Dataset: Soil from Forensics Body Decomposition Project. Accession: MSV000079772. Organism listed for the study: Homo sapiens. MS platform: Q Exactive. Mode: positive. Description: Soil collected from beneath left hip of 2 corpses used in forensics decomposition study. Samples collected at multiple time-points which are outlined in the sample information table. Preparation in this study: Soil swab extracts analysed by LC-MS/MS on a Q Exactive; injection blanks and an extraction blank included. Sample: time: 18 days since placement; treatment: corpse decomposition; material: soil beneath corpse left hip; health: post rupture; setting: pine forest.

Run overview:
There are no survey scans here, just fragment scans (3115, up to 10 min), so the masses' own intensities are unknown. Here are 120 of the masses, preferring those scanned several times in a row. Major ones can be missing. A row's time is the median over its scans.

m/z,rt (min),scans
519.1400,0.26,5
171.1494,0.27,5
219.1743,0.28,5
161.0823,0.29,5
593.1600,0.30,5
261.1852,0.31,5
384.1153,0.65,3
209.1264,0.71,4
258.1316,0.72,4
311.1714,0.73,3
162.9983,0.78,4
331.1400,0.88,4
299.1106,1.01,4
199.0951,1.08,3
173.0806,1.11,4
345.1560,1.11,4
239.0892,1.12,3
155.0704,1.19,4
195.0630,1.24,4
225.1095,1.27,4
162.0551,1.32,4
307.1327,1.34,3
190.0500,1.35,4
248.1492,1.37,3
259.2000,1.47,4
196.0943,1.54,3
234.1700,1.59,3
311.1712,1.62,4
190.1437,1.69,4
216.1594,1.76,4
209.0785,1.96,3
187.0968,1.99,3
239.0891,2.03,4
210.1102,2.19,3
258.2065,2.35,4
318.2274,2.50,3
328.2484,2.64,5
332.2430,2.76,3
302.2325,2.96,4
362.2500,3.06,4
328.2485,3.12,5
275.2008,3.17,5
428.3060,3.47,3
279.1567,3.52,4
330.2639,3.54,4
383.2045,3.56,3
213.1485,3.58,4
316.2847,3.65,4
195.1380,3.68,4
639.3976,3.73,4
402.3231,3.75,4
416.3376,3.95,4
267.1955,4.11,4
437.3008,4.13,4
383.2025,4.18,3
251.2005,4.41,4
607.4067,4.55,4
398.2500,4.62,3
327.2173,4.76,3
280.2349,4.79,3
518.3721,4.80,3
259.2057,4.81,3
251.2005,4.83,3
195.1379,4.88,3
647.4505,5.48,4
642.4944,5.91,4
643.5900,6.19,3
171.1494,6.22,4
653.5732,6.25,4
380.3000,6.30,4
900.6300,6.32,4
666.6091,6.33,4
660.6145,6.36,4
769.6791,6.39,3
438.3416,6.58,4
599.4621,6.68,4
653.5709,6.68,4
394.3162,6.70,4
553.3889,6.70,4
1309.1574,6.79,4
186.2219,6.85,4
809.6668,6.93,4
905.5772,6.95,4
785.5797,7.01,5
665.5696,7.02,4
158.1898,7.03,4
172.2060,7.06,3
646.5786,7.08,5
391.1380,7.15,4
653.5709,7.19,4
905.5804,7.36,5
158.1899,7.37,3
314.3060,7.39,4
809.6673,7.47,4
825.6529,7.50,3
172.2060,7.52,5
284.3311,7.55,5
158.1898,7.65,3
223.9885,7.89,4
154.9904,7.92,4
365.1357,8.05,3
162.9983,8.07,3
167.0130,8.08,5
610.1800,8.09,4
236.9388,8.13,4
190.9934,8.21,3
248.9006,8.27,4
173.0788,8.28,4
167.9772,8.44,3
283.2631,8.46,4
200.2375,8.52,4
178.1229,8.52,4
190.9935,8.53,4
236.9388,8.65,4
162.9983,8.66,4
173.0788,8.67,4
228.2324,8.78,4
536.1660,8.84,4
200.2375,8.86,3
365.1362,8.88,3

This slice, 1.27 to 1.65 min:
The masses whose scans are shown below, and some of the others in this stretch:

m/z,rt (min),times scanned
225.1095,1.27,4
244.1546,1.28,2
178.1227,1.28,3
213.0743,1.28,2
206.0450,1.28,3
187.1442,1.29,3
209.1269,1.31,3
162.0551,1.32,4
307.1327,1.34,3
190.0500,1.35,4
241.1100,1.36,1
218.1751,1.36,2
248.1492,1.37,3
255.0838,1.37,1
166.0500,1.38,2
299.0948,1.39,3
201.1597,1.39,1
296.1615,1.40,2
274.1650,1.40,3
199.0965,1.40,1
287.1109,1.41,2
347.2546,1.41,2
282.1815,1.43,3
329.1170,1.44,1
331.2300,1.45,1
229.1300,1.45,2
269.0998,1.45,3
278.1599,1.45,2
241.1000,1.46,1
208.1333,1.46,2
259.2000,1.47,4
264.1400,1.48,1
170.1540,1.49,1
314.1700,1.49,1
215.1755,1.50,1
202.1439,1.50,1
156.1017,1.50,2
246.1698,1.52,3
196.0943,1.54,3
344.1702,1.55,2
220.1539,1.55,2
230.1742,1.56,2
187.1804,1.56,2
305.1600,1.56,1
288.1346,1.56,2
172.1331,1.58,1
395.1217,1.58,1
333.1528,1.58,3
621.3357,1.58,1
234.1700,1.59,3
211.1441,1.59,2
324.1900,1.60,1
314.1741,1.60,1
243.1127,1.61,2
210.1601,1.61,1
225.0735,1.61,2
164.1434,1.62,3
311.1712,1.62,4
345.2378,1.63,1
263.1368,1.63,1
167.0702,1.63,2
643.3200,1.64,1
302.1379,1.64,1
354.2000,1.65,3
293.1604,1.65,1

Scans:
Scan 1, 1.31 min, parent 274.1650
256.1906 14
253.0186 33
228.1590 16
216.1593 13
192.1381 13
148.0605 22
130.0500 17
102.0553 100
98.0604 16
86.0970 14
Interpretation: Ion C13H24NO5+, likely [M+H]+ of C13H23NO5; structure open. Estimated probability 0.93. Class: Carboxylic acids and derivatives.
Annotated peaks:
86.0970 C5H12N+ (loss of C8H12O5)
98.0604 C5H8NO+ (loss of C8H16O4)
102.0553 C4H8NO2+ (loss of C9H16O3)
130.0500 C5H8NO3+ (loss of C8H16O2)
148.0605 C5H10NO4+ (loss of C8H14O)
192.1381 C12H18NO+
216.1593 C11H22NO3+ (loss of C2H2O2)
228.1590 C12H22NO3+ (loss of CH2O2)

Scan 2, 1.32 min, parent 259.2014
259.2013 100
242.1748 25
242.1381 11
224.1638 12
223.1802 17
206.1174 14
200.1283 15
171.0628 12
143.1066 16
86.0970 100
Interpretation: Ion C13H27N2O3+, likely [M+H]+ of C13H26N2O3; structure open. Estimated probability 0.88. Class: Fatty Acyls.
Ranked candidates for C13H26N2O3 [M+H]+:
NCCCCCNC(=O)CCCCCCC(=O)O (in silico), p=16%
none of these, p=84%
Annotated peaks:
86.0970 C5H12N+ (loss of C8H15NO3)
143.1066 C8H15O2+ (loss of C5H12N2O)
200.1283 C10H18NO3+ (loss of C3H9N)
223.1802 C13H23N2O+ (loss of 2 H2O)
242.1748 C13H24NO3+ (loss of NH3)
259.2013 C13H27N2O3+ precursor

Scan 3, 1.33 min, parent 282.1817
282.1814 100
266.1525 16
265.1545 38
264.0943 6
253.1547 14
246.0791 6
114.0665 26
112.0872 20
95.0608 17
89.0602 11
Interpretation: Composition C14H24N3O3+; not identified further. Estimated probability 0.97.
Ranked candidates for C14H23N3O3 [M+H]+:
O=C(O)CCCCCCCC(=O)NCCc1cnc[nH]1 (in silico), p=12%
3-(1H-imidazol-5-yl)-2-(octanoylamino)propanoic acid, CCCCCCCC(=O)NC(Cc1cnc[nH]1)C(=O)O, p=6%
His-C8:0, CCCCCCCC(=O)NC(Cc1ncc[nH]1)C(=O)O, p=5%
none of these, p=77%
Annotated peaks:
95.0608 C5H7N2+ (loss of C9H17NO3)
112.0872 C5H10N3+ (loss of C9H14O3)
114.0665 C4H8N3O+ (loss of C10H16O2)
253.1547 C13H21N2O3+ (loss of CH3N)
265.1545 C14H21N2O3+ (loss of NH3)
282.1814 C14H24N3O3+ precursor

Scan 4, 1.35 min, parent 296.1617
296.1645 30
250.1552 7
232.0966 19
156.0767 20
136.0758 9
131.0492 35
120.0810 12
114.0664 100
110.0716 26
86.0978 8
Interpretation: Fragments with one fitting formula: 156.0767 C6H10N3O2+, 136.0758 C8H10NO+, 120.0810 C8H10N+, 114.0664 C4H8N3O+, 110.0716 C5H8N3+. Candidate ion formulas, none certain: C14H22N3O4+ 0.21. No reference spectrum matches.

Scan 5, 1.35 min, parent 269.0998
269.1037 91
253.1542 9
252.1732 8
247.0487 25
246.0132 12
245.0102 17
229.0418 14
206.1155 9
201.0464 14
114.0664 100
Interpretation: Fragments with one fitting formula: 114.0664 C4H8N3O+. No confident formula. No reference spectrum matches.

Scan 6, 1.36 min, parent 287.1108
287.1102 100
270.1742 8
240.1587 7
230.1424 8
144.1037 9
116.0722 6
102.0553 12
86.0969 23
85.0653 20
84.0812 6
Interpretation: Fragments with one fitting formula: 102.0553 C4H8NO2+, 86.0969 C5H12N+, 85.0653 C5H9O+, 84.0812 C5H10N+. No confident formula. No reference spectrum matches.

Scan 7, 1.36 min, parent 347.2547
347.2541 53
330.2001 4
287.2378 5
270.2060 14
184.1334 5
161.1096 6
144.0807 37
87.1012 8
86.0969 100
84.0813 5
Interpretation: Ion formula probably C17H35N2O5+. Estimated probability 0.51.
Annotated peaks:
84.0813 C5H10N+
86.0969 C5H12N+
144.0807 C10H10N+
184.1334 C10H18NO2+ (loss of C7H17NO3)
270.2060 C15H28NO3+ (loss of C2H7NO2)
347.2541 C17H35N2O5+ precursor

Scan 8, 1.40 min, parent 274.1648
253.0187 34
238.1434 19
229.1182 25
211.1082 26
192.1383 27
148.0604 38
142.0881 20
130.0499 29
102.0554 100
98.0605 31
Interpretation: Losses from the precursor: 2 H2O to 238.1434. Fragments with one fitting formula: 130.0499 C5H8NO3+, 102.0554 C4H8NO2+, 98.0605 C5H8NO+. No confident formula. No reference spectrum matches.

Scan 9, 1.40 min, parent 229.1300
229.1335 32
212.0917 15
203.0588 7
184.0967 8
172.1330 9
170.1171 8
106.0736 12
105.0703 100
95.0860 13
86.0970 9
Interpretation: Fragments with one fitting formula: 105.0703 C8H9+, 95.0860 C7H11+, 86.0970 C5H12N+. Candidate ion formulas, none certain: C9H17N4O3+ 0.09. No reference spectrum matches.

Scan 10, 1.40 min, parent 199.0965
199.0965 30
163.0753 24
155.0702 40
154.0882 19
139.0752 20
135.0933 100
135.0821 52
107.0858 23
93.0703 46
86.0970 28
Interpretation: Losses from the precursor: 2 H2O to 163.0753, C2H4O2 to 139.0752. Fragments with one fitting formula: 107.0858 C8H11+, 93.0703 C7H9+. No confident formula. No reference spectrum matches.

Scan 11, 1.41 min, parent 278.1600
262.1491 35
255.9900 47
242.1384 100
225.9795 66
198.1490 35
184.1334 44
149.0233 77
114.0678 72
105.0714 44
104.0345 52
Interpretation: Losses from the precursor: 2 H2O to 242.1384. Fragments with one fitting formula: 104.0345 C3H6NO3+. No confident formula. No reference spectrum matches.

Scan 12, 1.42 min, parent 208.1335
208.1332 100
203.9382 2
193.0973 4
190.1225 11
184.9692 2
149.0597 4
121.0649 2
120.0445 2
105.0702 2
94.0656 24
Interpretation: Composition C12H18NO2+; not identified further. Estimated probability 0.99. Class: Benzene and substituted derivatives.
Annotated peaks:
94.0656 C6H8N+ (loss of C6H10O2)
105.0702 C8H9+ (loss of C4H9NO2)
120.0445 C7H6NO+ (loss of C5H12O)
121.0649 C8H9O+ (loss of C4H9NO)
149.0597 C9H9O2+ (loss of C3H9N)
190.1225 C12H16NO+ (loss of H2O)
208.1332 C12H18NO2+ precursor

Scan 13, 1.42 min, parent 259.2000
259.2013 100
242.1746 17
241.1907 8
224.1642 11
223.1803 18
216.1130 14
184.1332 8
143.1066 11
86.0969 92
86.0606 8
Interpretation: Ion C13H27N2O3+, likely [M+H]+ of C13H26N2O3; structure open. Estimated probability 0.91. Class: Fatty Acyls.
Ranked candidates for C13H26N2O3 [M+H]+:
NCCCCCNC(=O)CCCCCCC(=O)O (in silico), p=16%
none of these, p=84%
Annotated peaks:
86.0606 C4H8NO+ (loss of C9H19NO2)
86.0969 C5H12N+ (loss of C8H15NO3)
143.1066 C8H15O2+ (loss of C5H12N2O)
184.1332 C10H18NO2+ (loss of C3H9NO)
223.1803 C13H23N2O+ (loss of 2 H2O)
224.1642 C13H22NO2+ (loss of H2O + NH3)
241.1907 C13H25N2O2+ (loss of H2O)
242.1746 C13H24NO3+ (loss of NH3)
259.2013 C13H27N2O3+ precursor

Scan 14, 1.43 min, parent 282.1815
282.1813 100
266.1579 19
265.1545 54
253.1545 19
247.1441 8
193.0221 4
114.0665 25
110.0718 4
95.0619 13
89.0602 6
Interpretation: Composition C14H24N3O3+; not identified further. Estimated probability 0.97.
Ranked candidates for C14H23N3O3 [M+H]+:
O=C(O)CCCCCCCC(=O)NCCc1cnc[nH]1 (in silico), p=12%
3-(1H-imidazol-5-yl)-2-(octanoylamino)propanoic acid, CCCCCCCC(=O)NC(Cc1cnc[nH]1)C(=O)O, p=6%
His-C8:0, CCCCCCCC(=O)NC(Cc1ncc[nH]1)C(=O)O, p=5%
none of these, p=77%
Annotated peaks:
110.0718 C5H8N3+ (loss of C9H16O3)
114.0665 C4H8N3O+ (loss of C10H16O2)
247.1441 C14H19N2O2+ (loss of H2O + NH3)
253.1545 C13H21N2O3+ (loss of CH3N)
265.1545 C14H21N2O3+ (loss of NH3)
282.1813 C14H24N3O3+ precursor

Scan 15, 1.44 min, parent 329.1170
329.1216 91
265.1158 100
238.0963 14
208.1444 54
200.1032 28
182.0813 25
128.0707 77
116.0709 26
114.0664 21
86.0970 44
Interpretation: Fragments with one fitting formula: 128.0707 C6H10NO2+, 116.0709 C5H10NO2+, 114.0664 C4H8N3O+, 86.0970 C5H12N+. No confident formula. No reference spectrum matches.

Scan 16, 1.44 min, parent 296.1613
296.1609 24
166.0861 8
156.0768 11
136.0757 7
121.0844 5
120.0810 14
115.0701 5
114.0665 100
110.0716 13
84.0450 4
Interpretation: Candidate ion formulas, none certain: C14H22N3O4+ 0.61. Top candidate: [M+H]+ of C14H21N3O4. If C14H22N3O4+: fragments: 166.0861 C9H12NO2+, 156.0768 C6H10N3O2+, 136.0757 C8H10NO+, 120.0810 C8H10N+, 114.0665 C4H8N3O+, 110.0716 C5H8N3+. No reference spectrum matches.

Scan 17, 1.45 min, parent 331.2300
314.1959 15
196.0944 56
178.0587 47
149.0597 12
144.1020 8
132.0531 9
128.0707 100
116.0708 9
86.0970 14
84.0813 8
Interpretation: Fragments with one fitting formula: 128.0707 C6H10NO2+, 116.0708 C5H10NO2+, 86.0970 C5H12N+, 84.0813 C5H10N+. No confident formula. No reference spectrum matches.

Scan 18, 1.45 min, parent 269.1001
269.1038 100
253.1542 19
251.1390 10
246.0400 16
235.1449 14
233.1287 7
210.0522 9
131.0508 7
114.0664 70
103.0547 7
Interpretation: Fragments with one fitting formula: 114.0664 C4H8N3O+, 103.0547 C8H7+. No confident formula. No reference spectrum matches.

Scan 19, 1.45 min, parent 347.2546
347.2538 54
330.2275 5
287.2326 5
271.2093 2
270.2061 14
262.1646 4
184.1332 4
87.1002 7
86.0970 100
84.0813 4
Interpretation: Ion formula probably C17H35N2O5+. Estimated probability 0.51.
Annotated peaks:
86.0970 C5H12N+
270.2061 C15H28NO3+ (loss of C2H7NO2)
287.2326 C15H31N2O3+ (loss of C2H4O2)
330.2275 C17H32NO5+ (loss of NH3)
347.2538 C17H35N2O5+ precursor

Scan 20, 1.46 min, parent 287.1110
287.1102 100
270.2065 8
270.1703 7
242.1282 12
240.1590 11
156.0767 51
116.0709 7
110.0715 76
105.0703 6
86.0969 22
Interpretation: Fragments with one fitting formula: 156.0767 C6H10N3O2+, 116.0709 C5H10NO2+, 110.0715 C5H8N3+, 105.0703 C8H9+, 86.0969 C5H12N+. No confident formula. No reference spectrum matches.

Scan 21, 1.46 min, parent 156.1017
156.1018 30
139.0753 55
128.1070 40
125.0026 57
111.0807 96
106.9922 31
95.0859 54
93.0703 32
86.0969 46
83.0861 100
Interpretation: Composition C8H14NO2+; not identified further. Estimated probability 1.00.
Annotated peaks:
83.0861 C6H11+ (loss of C2H3NO2)
86.0969 C5H12N+ (loss of C3H2O2)
93.0703 C7H9+ (loss of CH5NO2)
95.0859 C7H11+ (loss of CH3NO2)
111.0807 C7H11O+ (loss of CH3NO)
128.1070 C7H14NO+ (loss of CO)
139.0753 C8H11O2+ (loss of NH3)
156.1018 C8H14NO2+ precursor

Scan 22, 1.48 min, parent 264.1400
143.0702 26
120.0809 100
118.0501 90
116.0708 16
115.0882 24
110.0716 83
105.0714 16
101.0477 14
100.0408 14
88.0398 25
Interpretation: Fragments with one fitting formula: 120.0809 C8H10N+, 88.0398 C3H6NO2+. No confident formula. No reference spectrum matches.

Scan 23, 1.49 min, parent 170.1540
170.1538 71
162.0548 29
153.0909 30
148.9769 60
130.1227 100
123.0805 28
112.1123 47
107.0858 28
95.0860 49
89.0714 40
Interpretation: Ion C10H20NO+, likely [M+H]+ of C10H19NO; structure open. Estimated probability 0.74.
Annotated peaks:
95.0860 C7H11+ (loss of C3H9NO)
107.0858 C8H11+
112.1123 C7H14N+ (loss of C3H6O)
130.1227 C7H16NO+ (loss of C3H4)
170.1538 C10H20NO+ precursor

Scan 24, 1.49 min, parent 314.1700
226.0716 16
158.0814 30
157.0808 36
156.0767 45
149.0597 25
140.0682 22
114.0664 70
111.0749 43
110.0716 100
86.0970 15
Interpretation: Candidate ion formulas, none certain: C14H24N3O5+ 0.50. Top candidate: [M+H]+ of C14H23N3O5. If C14H24N3O5+: peaks explained: 226.0716 C10H12NO5+, 158.0814 C7H12NO3+, 156.0767 C6H10N3O2+, 149.0597 C9H9O2+, 114.0664 C4H8N3O+, 110.0716 C5H8N3+, 86.0970 C5H12N+. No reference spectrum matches.

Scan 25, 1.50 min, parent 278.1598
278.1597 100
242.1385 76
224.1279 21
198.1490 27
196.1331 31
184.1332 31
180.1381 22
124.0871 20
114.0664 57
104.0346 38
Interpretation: Ion formula probably C12H24NO6+. Another ion of the same compound would help confirm this. Estimated probability 0.68.
Annotated peaks:
104.0346 C3H6NO3+ (loss of C9H18O3)
180.1381 C11H18NO+
184.1332 C10H18NO2+ (loss of C2H6O4)
196.1331 C11H18NO2+
198.1490 C11H20NO2+ (loss of CH4O4)
224.1279 C12H18NO3+ (loss of 3 H2O)
242.1385 C12H20NO4+ (loss of 2 H2O)
278.1597 C12H24NO6+ precursor

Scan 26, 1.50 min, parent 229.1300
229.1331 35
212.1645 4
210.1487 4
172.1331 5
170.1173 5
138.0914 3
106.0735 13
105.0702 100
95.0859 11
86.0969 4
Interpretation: Fragments with one fitting formula: 105.0702 C8H9+, 95.0859 C7H11+. Candidate ion formulas, none certain: C9H17N4O3+ 0.14. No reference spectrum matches.

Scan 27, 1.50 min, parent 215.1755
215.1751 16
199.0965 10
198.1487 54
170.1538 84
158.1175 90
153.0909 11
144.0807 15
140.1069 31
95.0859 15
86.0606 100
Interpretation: Composition C11H23N2O2+; not identified further. Estimated probability 0.96.
Annotated peaks:
86.0606 C4H8NO+ (loss of C7H15NO)
95.0859 C7H11+ (loss of C4H12N2O2)
140.1069 C8H14NO+ (loss of C3H9NO)
158.1175 C8H16NO2+ (loss of C3H7N)
170.1538 C10H20NO+ (loss of CH3NO)
198.1487 C11H20NO2+ (loss of NH3)
215.1751 C11H23N2O2+ precursor

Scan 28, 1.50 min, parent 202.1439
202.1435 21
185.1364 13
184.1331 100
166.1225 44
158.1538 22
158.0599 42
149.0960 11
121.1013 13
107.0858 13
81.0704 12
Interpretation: Ion C10H20NO3+, likely [M+H]+ of C10H19NO3; structure open. Estimated probability 0.77.
Annotated peaks:
81.0704 C6H9+ (loss of C4H11NO3)
107.0858 C8H11+
149.0960 C10H13O+ (loss of 2 H2O + NH3)
158.1538 C9H20NO+ (loss of CO2)
166.1225 C10H16NO+ (loss of 2 H2O)
184.1331 C10H18NO2+ (loss of H2O)
202.1435 C10H20NO3+ precursor

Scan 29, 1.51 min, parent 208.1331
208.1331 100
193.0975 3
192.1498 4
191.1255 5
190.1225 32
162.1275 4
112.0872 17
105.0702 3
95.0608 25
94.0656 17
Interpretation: Composition C12H18NO2+; not identified further.

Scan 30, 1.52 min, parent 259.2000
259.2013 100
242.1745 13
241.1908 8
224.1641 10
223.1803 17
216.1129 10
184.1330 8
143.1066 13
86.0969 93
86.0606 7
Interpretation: Ion C13H27N2O3+, likely [M+H]+ of C13H26N2O3; structure open. Estimated probability 0.92. Class: Fatty Acyls.
Ranked candidates for C13H26N2O3 [M+H]+:
NCCCCCNC(=O)CCCCCCC(=O)O (in silico), p=16%
none of these, p=84%
Annotated peaks:
86.0606 C4H8NO+ (loss of C9H19NO2)
86.0969 C5H12N+ (loss of C8H15NO3)
143.1066 C8H15O2+ (loss of C5H12N2O)
184.1330 C10H18NO2+ (loss of C3H9NO)
223.1803 C13H23N2O+ (loss of 2 H2O)
224.1641 C13H22NO2+ (loss of H2O + NH3)
241.1908 C13H25N2O2+ (loss of H2O)
259.2013 C13H27N2O3+ precursor

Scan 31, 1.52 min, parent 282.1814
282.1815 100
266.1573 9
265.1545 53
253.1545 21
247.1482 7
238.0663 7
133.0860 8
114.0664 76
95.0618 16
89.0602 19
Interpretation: Composition C14H24N3O3+; not identified further. Estimated probability 0.97.
Ranked candidates for C14H23N3O3 [M+H]+:
O=C(O)CCCCCCCC(=O)NCCc1cnc[nH]1 (in silico), p=12%
3-(1H-imidazol-5-yl)-2-(octanoylamino)propanoic acid, CCCCCCCC(=O)NC(Cc1cnc[nH]1)C(=O)O, p=6%
His-C8:0, CCCCCCCC(=O)NC(Cc1ncc[nH]1)C(=O)O, p=5%
none of these, p=77%
Annotated peaks:
114.0664 C4H8N3O+ (loss of C10H16O2)
253.1545 C13H21N2O3+ (loss of CH3N)
265.1545 C14H21N2O3+ (loss of NH3)
282.1815 C14H24N3O3+ precursor

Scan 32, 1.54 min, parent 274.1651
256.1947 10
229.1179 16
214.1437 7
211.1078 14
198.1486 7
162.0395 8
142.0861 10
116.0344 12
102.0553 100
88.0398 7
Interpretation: Tentatively Glu-C8:0, CCCCCCCC(=O)NC(CCC(=O)O)C(=O)O or a related isomer (C13H23NO5, [M+H]+). Estimated probability 0.55. Class: Carboxylic acids and derivatives.
Annotated peaks:
88.0398 C3H6NO2+ (loss of C10H18O3)
102.0553 C4H8NO2+ (loss of C9H16O3)
116.0344 C4H6NO3+ (loss of C9H18O2)
142.0861 C7H12NO2+ (loss of C6H12O3)
162.0395 C5H8NO5+ (loss of C8H16)
198.1486 C11H20NO2+ (loss of C2H4O3)
214.1437 C11H20NO3+ (loss of C2H4O2)

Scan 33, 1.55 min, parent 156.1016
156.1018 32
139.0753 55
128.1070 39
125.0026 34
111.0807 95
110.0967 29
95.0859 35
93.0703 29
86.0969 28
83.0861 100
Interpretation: Composition C8H14NO2+; not identified further. Estimated probability 1.00.
Annotated peaks:
83.0861 C6H11+ (loss of C2H3NO2)
86.0969 C5H12N+ (loss of C3H2O2)
93.0703 C7H9+ (loss of CH5NO2)
95.0859 C7H11+ (loss of CH3NO2)
110.0967 C7H12N+ (loss of CH2O2)
111.0807 C7H11O+ (loss of CH3NO)
128.1070 C7H14NO+ (loss of CO)
139.0753 C8H11O2+ (loss of NH3)
156.1018 C8H14NO2+ precursor

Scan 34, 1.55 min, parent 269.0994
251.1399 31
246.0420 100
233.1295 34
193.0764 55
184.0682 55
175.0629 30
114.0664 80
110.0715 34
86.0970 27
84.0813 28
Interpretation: Fragments with one fitting formula: 114.0664 C4H8N3O+, 110.0715 C5H8N3+. No confident formula. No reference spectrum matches.

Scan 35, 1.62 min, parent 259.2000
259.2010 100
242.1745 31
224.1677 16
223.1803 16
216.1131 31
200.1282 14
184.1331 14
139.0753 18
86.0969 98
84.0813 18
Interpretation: Ion C13H27N2O3+, likely [M+H]+ of C13H26N2O3; structure open. Estimated probability 0.86. Class: Fatty Acyls.
Ranked candidates for C13H26N2O3 [M+H]+:
NCCCCCNC(=O)CCCCCCC(=O)O (in silico), p=16%
none of these, p=84%
Annotated peaks:
84.0813 C5H10N+ (loss of C8H17NO3)
86.0969 C5H12N+ (loss of C8H15NO3)
139.0753 C8H11O2+
184.1331 C10H18NO2+ (loss of C3H9NO)
200.1282 C10H18NO3+ (loss of C3H9N)
223.1803 C13H23N2O+ (loss of 2 H2O)
242.1745 C13H24NO3+ (loss of NH3)
259.2010 C13H27N2O3+ precursor

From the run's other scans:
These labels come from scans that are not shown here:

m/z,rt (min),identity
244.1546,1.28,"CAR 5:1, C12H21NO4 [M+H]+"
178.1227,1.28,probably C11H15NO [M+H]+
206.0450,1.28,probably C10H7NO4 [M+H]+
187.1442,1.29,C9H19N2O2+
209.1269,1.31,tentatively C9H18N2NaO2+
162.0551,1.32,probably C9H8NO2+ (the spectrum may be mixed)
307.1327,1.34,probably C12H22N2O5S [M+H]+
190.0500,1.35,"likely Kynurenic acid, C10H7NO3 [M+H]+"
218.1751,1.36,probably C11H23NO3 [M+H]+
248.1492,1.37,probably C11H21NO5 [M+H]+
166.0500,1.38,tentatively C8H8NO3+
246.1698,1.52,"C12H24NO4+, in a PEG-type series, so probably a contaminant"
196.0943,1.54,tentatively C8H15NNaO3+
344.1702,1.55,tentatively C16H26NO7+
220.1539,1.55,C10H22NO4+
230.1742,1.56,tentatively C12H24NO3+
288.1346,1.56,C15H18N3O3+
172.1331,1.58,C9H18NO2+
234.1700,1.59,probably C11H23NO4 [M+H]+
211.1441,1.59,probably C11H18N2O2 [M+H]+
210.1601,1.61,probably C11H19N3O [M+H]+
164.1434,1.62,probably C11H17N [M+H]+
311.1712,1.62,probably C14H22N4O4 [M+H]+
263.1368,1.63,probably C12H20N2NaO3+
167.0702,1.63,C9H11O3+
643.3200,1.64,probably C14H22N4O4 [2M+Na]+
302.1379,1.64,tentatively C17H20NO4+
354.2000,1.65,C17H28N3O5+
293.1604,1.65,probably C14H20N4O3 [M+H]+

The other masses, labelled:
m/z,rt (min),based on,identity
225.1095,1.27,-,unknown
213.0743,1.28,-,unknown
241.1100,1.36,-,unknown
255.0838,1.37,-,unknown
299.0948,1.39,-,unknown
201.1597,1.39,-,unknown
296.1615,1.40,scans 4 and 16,unknown
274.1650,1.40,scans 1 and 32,"tentatively Glu-C8:0 or an isomer, C13H23NO5 [M+H]+"
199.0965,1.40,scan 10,unknown
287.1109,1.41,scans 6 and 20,unknown
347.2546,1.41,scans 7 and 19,tentatively C17H35N2O5+
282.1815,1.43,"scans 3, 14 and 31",C14H24N3O3+
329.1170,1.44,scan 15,unknown
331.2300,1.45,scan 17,unknown
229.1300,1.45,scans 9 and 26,unknown
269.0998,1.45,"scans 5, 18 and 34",unknown
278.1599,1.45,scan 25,tentatively C12H24NO6+
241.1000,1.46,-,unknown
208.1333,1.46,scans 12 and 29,C12H18NO2+
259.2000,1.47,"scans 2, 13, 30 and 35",probably C13H26N2O3 [M+H]+
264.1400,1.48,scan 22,unknown
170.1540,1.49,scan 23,probably C10H19NO [M+H]+
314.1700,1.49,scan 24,unknown
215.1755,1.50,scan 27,C11H23N2O2+
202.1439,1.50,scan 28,"probably C10H19NO3 [M+H]+, in a PEG-type series, so probably a contaminant"
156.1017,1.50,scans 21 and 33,C8H14NO2+
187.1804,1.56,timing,probably [M+NH4]+ of the molecule that gives 170.1540 (C10H19NO)
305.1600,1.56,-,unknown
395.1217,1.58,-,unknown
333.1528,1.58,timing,probably [M+Na]+ of the molecule that gives 311.1712 (C14H22N4O4)
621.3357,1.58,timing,probably [2M+H]+ of the molecule that gives 311.1712 (C14H22N4O4)
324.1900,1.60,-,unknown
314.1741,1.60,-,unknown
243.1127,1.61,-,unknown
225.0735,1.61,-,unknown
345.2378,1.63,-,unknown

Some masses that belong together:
- At 1.49 min, 2 masses probably come from one molecule, C10H19NO: 170.1540 [M+H]+ and 187.1804 [M+NH4]+.
- At 1.62 min, 3 masses probably come from one molecule, C14H22N4O4: 311.1712 [M+H]+, 333.1528 [M+Na]+ and 621.3357 [2M+H]+.